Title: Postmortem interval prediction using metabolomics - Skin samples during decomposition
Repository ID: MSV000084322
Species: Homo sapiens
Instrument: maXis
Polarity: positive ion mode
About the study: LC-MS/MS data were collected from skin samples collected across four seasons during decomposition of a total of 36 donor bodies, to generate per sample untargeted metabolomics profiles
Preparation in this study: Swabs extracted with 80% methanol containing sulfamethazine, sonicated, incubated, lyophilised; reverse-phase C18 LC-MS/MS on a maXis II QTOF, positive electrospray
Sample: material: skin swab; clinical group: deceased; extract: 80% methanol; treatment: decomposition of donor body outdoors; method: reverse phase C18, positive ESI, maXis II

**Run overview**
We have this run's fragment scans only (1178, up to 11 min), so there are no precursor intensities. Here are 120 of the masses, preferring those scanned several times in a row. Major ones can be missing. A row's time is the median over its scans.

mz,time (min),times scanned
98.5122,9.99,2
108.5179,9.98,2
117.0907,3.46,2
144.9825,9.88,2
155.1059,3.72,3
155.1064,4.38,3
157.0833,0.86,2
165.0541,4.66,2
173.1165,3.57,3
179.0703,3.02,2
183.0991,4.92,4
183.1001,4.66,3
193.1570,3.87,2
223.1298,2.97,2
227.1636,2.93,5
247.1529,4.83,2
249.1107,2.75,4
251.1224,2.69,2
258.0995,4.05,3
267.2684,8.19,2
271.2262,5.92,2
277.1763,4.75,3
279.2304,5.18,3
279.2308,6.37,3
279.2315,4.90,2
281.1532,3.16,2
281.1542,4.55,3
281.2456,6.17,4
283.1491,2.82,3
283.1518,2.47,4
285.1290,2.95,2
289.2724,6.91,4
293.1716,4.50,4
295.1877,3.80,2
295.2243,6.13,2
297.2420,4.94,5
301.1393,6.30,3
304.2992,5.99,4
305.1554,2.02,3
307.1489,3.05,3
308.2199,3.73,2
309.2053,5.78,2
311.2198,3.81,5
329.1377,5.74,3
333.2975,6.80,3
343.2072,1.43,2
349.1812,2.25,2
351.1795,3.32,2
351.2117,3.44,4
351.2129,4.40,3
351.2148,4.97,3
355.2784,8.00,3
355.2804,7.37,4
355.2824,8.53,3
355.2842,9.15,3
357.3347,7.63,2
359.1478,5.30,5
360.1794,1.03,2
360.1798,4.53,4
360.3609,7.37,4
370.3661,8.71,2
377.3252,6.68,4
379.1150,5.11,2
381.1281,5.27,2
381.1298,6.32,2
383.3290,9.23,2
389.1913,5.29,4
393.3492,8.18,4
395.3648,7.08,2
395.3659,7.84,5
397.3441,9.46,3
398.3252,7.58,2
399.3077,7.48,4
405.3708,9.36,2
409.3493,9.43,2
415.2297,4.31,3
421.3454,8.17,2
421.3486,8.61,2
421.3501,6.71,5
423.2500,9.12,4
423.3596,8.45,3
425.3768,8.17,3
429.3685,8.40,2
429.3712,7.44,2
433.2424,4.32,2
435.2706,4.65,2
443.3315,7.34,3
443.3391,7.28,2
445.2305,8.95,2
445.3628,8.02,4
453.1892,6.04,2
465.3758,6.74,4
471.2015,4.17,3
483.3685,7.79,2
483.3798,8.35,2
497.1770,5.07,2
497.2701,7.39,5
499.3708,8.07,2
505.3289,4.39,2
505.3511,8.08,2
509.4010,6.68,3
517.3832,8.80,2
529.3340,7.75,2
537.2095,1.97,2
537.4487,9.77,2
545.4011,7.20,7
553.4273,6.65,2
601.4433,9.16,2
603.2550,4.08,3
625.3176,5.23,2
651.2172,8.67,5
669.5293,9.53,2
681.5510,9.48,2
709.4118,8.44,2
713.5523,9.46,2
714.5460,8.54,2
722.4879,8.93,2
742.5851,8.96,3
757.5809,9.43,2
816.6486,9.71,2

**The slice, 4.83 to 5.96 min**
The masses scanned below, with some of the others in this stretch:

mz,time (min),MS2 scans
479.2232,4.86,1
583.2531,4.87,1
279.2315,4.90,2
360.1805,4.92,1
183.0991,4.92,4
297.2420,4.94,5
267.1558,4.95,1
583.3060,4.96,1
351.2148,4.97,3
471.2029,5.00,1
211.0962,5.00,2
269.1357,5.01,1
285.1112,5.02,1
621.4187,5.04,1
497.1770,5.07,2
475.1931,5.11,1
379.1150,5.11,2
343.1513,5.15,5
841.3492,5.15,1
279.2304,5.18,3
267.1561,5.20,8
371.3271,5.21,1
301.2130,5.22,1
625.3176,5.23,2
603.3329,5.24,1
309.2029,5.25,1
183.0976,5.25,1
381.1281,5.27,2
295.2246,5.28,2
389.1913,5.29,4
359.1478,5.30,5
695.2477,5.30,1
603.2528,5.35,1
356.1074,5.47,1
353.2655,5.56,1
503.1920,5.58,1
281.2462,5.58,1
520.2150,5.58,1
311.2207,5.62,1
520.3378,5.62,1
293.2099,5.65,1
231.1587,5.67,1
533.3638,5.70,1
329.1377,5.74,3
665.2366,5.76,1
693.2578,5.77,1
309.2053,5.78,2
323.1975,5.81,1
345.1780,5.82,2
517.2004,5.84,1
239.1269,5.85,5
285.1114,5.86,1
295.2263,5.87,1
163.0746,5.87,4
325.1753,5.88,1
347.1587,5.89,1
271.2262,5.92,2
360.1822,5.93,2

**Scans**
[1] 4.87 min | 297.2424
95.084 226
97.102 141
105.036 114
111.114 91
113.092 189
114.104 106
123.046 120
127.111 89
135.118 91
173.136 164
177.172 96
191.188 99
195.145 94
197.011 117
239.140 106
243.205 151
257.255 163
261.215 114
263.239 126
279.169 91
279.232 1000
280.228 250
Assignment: Best ion formula, uncertain: C18H33O3+. Estimated probability 0.86.
Annotated peaks: m/z 95.084 C7H11+ | m/z 97.102 C7H13+ | m/z 123.046 C7H7O2+ | m/z 127.111 C8H15O+ | m/z 135.118 C10H15+ | m/z 279.232 C18H31O2+

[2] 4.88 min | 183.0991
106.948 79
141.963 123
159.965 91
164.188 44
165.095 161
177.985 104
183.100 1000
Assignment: Best ion formula, uncertain: C10H15O3+. This scan alone may not settle the call.

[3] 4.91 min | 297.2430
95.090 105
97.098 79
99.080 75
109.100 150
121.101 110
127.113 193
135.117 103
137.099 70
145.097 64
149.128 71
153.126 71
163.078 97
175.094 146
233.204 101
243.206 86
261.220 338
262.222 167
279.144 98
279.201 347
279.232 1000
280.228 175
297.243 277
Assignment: Best ion formula, uncertain: C18H33O3+. Estimated probability 0.86.
Annotated peaks: m/z 99.080 C6H11O+ | m/z 109.100 C8H13+ | m/z 121.101 C9H13+ | m/z 127.113 C8H15O+ | m/z 135.117 C10H15+ | m/z 153.126 C10H17O+ | m/z 261.220 C18H29O+ | m/z 279.232 C18H31O2+ | m/z 297.243 C18H33O3+ (precursor)

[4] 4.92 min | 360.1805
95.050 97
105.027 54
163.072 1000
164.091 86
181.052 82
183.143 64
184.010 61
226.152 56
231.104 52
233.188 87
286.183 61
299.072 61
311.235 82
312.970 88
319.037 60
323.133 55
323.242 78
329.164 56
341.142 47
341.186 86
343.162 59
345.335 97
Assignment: Composition C20H26NO5+; not identified further. This scan alone may not settle the call. Much of the strong signal is not assigned to this ion.

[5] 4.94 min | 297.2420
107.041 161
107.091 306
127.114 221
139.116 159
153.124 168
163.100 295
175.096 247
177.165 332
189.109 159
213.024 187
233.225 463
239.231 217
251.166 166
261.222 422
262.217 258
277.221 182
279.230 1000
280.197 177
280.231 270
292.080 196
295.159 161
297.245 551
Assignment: Composition C18H33O3+; not identified further. Much of the strong signal is not assigned to this ion.

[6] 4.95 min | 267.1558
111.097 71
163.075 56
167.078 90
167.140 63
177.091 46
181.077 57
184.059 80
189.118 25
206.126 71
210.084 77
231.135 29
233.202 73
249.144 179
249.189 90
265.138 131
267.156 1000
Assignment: Best ion formula, uncertain: C15H23O4+. This scan alone may not settle the call.

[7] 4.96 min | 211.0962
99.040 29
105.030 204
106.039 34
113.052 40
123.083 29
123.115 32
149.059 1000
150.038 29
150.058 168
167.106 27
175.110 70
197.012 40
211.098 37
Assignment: Likely 2-(2-Hydroxyethoxy)ethyl benzoate, O=C(OCCOCCO)c1ccccc1 (C11H14O4, [M+H]+). This scan alone may not settle the call. Estimated probability 0.76.
Candidates for C11H14O4 [M+H]+, with the chance of each: 2-(2-Hydroxyethoxy)ethyl benzoate, O=C(OCCOCCO)c1ccccc1 (0.76) | other (0.24)
Annotated peaks: m/z 149.059 C9H9O2+ | m/z 211.098 C11H15O4+ (precursor)

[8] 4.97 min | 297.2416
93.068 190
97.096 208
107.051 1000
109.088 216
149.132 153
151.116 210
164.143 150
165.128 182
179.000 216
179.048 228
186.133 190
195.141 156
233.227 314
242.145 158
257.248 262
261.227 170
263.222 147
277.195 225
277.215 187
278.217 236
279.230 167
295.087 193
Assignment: Best ion formula, uncertain: C18H33O3+. Much of the strong signal is not assigned to this ion.

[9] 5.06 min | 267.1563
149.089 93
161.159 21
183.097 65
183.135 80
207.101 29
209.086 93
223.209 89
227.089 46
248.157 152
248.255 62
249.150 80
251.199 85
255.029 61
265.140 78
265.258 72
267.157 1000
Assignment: Best ion formula, uncertain: C15H23O4+. This scan alone may not settle the call.

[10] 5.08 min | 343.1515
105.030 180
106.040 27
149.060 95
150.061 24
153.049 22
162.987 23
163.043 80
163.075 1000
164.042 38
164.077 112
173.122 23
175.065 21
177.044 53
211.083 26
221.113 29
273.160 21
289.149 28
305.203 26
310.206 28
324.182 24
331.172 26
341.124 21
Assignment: Tentatively Di(propylene glycol) dibenzoate, CC(COCC(C)OC(=O)c1ccccc1)OC(=O)c1ccccc1 or a related isomer (C20H22O5, [M+H]+). This scan alone may not settle the call. Estimated probability 0.69.
Candidates for C20H22O5 [M+H]+, with the chance of each: Di(propylene glycol) dibenzoate, CC(COCC(C)OC(=O)c1ccccc1)OC(=O)c1ccccc1 (0.39) | 2-(2-benzoyloxypropoxy)propyl benzoate, CC(COC(=O)c1ccccc1)OCC(C)OC(=O)c1ccccc1 (0.08) | 3-(3-benzoyloxypropoxy)propyl benzoate, O=C(OCCCOCCCOC(=O)c1ccccc1)c1ccccc1 (0.05) | other (0.48)
Annotated peaks: m/z 149.060 C9H9O2+ | m/z 163.075 C10H11O2+

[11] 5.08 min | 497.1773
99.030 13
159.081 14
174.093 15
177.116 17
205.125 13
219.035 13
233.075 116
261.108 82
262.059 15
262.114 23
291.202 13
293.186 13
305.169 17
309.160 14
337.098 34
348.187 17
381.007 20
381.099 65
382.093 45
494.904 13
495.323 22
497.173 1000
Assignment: Composition C25H30NaO9+; not identified further. This scan alone may not settle the call.

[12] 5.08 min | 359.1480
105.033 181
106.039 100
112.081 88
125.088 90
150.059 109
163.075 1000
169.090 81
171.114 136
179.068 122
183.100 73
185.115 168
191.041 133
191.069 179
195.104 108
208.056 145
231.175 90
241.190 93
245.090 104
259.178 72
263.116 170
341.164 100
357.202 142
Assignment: Likely formula C20H22O6 ([M+H]+, ion C20H23O6+). This scan alone may not settle the call. Estimated probability 0.76.
Annotated peaks: m/z 105.033 C7H5O+ | m/z 163.075 C10H11O2+ | m/z 183.100 C10H15O3+ | m/z 191.069 C11H11O3+ | m/z 195.104 C11H15O3+

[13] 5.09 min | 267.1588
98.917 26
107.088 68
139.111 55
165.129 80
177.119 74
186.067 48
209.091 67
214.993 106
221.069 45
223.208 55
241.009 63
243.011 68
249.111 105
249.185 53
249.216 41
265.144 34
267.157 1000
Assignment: Best ion formula, uncertain: C15H23O4+. This scan alone may not settle the call.

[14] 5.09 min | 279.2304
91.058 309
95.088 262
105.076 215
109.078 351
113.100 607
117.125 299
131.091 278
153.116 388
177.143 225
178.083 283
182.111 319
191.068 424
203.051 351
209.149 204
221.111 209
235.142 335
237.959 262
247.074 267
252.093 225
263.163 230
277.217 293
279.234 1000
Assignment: Best ion formula, uncertain: C18H31O2+. This scan alone may not settle the call.

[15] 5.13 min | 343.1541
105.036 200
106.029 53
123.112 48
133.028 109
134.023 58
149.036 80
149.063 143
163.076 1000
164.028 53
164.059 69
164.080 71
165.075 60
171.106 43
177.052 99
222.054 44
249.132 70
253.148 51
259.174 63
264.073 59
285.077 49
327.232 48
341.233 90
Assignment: [M+H]+ of C20H22O5; best candidate, uncertain: Di(propylene glycol) dibenzoate, CC(COCC(C)OC(=O)c1ccccc1)OC(=O)c1ccccc1. Estimated probability 0.52.
Candidates for C20H22O5 [M+H]+, with the chance of each: Di(propylene glycol) dibenzoate, CC(COCC(C)OC(=O)c1ccccc1)OC(=O)c1ccccc1 (0.52) | 2-(2-benzoyloxypropoxy)propyl benzoate, CC(COC(=O)c1ccccc1)OCC(C)OC(=O)c1ccccc1 (0.03) | other (0.45)
Annotated peaks: m/z 133.028 C8H5O2+ | m/z 163.076 C10H11O2+ | m/z 165.075 C6H13O5+ | m/z 285.077 C16H13O5+

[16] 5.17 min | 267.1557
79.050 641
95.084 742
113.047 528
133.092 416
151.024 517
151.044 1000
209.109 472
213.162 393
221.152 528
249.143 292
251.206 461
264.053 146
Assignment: Best ion formula, uncertain: C15H23O4+. This scan alone may not settle the call.

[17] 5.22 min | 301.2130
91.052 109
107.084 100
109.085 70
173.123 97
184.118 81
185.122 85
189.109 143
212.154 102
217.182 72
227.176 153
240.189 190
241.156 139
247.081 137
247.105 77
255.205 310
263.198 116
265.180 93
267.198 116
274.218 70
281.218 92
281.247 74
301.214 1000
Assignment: Best ion formula, uncertain: C18H30NaO2+. This ion alone may not settle the call.

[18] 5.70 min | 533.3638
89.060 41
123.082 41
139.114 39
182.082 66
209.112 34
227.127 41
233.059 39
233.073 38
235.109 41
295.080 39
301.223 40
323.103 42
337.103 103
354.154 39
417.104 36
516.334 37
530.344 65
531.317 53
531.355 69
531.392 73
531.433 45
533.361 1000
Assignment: Fragments with one fitting formula: 123.082 C8H11O+, 89.060 C4H9O2+. Possible markers: 89.060 (polyethylene glycol unit). Formula: undetermined. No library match.

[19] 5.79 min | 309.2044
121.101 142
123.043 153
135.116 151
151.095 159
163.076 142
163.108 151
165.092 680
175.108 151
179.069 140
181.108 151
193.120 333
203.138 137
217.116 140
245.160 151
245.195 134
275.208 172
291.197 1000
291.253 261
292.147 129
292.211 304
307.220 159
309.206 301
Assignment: Best ion formula, uncertain: C18H29O4+. Estimated probability 0.60.
Annotated peaks: m/z 121.101 C9H13+ | m/z 123.043 C7H7O2+ | m/z 135.116 C10H15+ | m/z 151.095 C6H15O4+ | m/z 163.076 C10H11O2+ | m/z 165.092 C10H13O2+ | m/z 179.069 C10H11O3+ | m/z 193.120 C12H17O2+ | m/z 291.197 C18H27O3+ | m/z 309.206 C18H29O4+ (precursor)

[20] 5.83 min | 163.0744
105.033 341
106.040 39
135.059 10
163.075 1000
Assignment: Likely formula C10H10O2 ([M+H]+, ion C10H11O2+). Estimated probability 0.84.
Candidates for C10H10O2 [M+H]+, with the chance of each: Allyl benzoate, C=CCOC(=O)c1ccccc1 (0.35) | Benzoylacetone, CC(=O)CC(=O)c1ccccc1 (0.09) | 1-(7-methoxycyclohepta-1,3,4,6-tetraen-1-yl)ethanone, COC1=CC=C=CC=C1C(C)=O (0.07) | other (0.49)
Annotated peaks: m/z 105.033 C7H5O+ | m/z 163.075 C10H11O2+ (precursor)

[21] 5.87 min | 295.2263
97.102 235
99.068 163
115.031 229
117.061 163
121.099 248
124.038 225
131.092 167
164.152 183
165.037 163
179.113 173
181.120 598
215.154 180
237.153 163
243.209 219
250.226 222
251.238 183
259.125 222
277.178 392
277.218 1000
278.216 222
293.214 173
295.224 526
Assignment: Best ion formula, uncertain: C18H31O3+. Much of the strong signal is not assigned to this ion.

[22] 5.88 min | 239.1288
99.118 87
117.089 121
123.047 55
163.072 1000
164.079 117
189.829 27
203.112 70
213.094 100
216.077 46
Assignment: Composition C13H19O4+; not identified further. This scan alone may not settle the call. Much of the strong signal is not assigned to this ion.

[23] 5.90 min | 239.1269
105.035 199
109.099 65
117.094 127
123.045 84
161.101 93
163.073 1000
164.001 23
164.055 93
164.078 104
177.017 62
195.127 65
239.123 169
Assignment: Composition C13H19O4+; not identified further. This scan alone may not settle the call. Much of the strong signal is not assigned to this ion.

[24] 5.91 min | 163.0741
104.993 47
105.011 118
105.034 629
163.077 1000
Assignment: Best ion formula, uncertain: C10H11O2+. Possibly formed in the source. Estimated probability 0.64.
Annotated peaks: m/z 105.034 C7H5O+ | m/z 163.077 C10H11O2+ (precursor)

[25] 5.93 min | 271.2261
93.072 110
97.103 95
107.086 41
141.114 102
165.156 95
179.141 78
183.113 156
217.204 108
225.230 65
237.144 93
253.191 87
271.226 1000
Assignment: Best ion formula, uncertain: C16H31O3+. This scan alone may not settle the call.

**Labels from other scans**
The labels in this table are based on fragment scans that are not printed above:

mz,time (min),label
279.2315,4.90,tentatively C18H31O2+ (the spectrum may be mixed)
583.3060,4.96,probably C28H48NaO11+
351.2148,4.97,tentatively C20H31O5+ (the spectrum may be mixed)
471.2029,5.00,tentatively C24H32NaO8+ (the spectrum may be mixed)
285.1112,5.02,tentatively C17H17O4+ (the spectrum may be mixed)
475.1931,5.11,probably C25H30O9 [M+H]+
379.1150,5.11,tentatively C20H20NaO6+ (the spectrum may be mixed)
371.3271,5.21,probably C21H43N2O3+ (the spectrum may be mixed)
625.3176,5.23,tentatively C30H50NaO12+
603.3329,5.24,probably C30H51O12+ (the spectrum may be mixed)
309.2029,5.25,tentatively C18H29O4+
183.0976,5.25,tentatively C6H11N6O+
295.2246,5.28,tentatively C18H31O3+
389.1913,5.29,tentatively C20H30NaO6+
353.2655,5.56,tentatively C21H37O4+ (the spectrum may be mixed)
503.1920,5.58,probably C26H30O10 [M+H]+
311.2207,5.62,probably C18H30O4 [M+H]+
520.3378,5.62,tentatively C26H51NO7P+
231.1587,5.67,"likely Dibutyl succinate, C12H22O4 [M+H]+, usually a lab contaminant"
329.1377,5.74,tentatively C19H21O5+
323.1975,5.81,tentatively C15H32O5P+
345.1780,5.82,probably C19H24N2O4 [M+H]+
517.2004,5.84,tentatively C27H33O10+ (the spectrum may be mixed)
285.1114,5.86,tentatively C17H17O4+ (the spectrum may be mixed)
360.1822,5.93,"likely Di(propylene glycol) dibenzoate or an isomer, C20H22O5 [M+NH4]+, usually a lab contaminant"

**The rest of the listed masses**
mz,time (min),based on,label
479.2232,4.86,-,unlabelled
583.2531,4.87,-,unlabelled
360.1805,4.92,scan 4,probably C20H26NO5+ (the spectrum may be mixed)
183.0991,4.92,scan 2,tentatively C10H15O3+
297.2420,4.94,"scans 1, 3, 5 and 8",tentatively C18H33O3+
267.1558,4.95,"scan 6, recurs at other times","tentatively C15H23O4+ (perhaps background, or a peak's tail)"
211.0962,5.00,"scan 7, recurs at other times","likely 2-(2-Hydroxyethoxy)ethyl benzoate, C11H14O4 [M+H]+, usually a lab contaminant (perhaps background, or a peak's tail)"
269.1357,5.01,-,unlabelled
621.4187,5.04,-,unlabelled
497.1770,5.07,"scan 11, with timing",probably [M+Na]+ of the molecule that gives 475.1931 (C25H30O9)
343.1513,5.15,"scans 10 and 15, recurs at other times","tentatively Di(propylene glycol) dibenzoate or an isomer, C20H22O5 [M+H]+, usually a lab contaminant (perhaps background, or a peak's tail)"
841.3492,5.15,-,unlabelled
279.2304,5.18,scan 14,tentatively C18H31O2+
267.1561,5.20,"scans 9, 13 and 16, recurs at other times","tentatively C15H23O4+ (perhaps background, or a peak's tail)"
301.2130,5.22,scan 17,tentatively C18H30NaO2+
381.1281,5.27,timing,probably [M+Na]+ of the molecule that gives 359.1478 (C20H22O6)
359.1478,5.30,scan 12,probably C20H22O6 [M+H]+
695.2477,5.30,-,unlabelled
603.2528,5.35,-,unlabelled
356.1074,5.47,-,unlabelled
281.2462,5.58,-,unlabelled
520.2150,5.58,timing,probably [M+NH4]+ of the molecule that gives 503.1920 (C26H30O10)
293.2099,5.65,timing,probably [M+H-H2O]+ of the molecule that gives 311.2207 (C18H30O4)
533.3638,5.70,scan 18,unlabelled
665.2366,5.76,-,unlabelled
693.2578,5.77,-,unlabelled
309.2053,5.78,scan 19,tentatively C18H29O4+
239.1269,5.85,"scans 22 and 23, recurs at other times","probably C13H19O4+ (the spectrum may be mixed) (perhaps background, or a peak's tail)"
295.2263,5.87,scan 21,tentatively C18H31O3+ (the spectrum may be mixed)
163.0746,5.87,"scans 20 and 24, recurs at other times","probably C10H10O2 [M+H]+ (perhaps background, or a peak's tail)"
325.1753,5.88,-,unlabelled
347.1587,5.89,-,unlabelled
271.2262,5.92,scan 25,tentatively C16H31O3+

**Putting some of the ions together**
- At 5.11 min, 2 masses probably come from one molecule, C25H30O9: 475.1931 [M+H]+ and 497.1770 [M+Na]+.
- At 5.30 min, 2 masses probably come from one molecule, C20H22O6: 359.1478 [M+H]+ and 381.1281 [M+Na]+.
- At 5.58 min, 2 masses probably come from one molecule, C26H30O10: 503.1920 [M+H]+ and 520.2150 [M+NH4]+.
- At 5.62 min, 2 masses probably come from one molecule, C18H30O4: 311.2207 [M+H]+ and 293.2099 [M+H-H2O]+.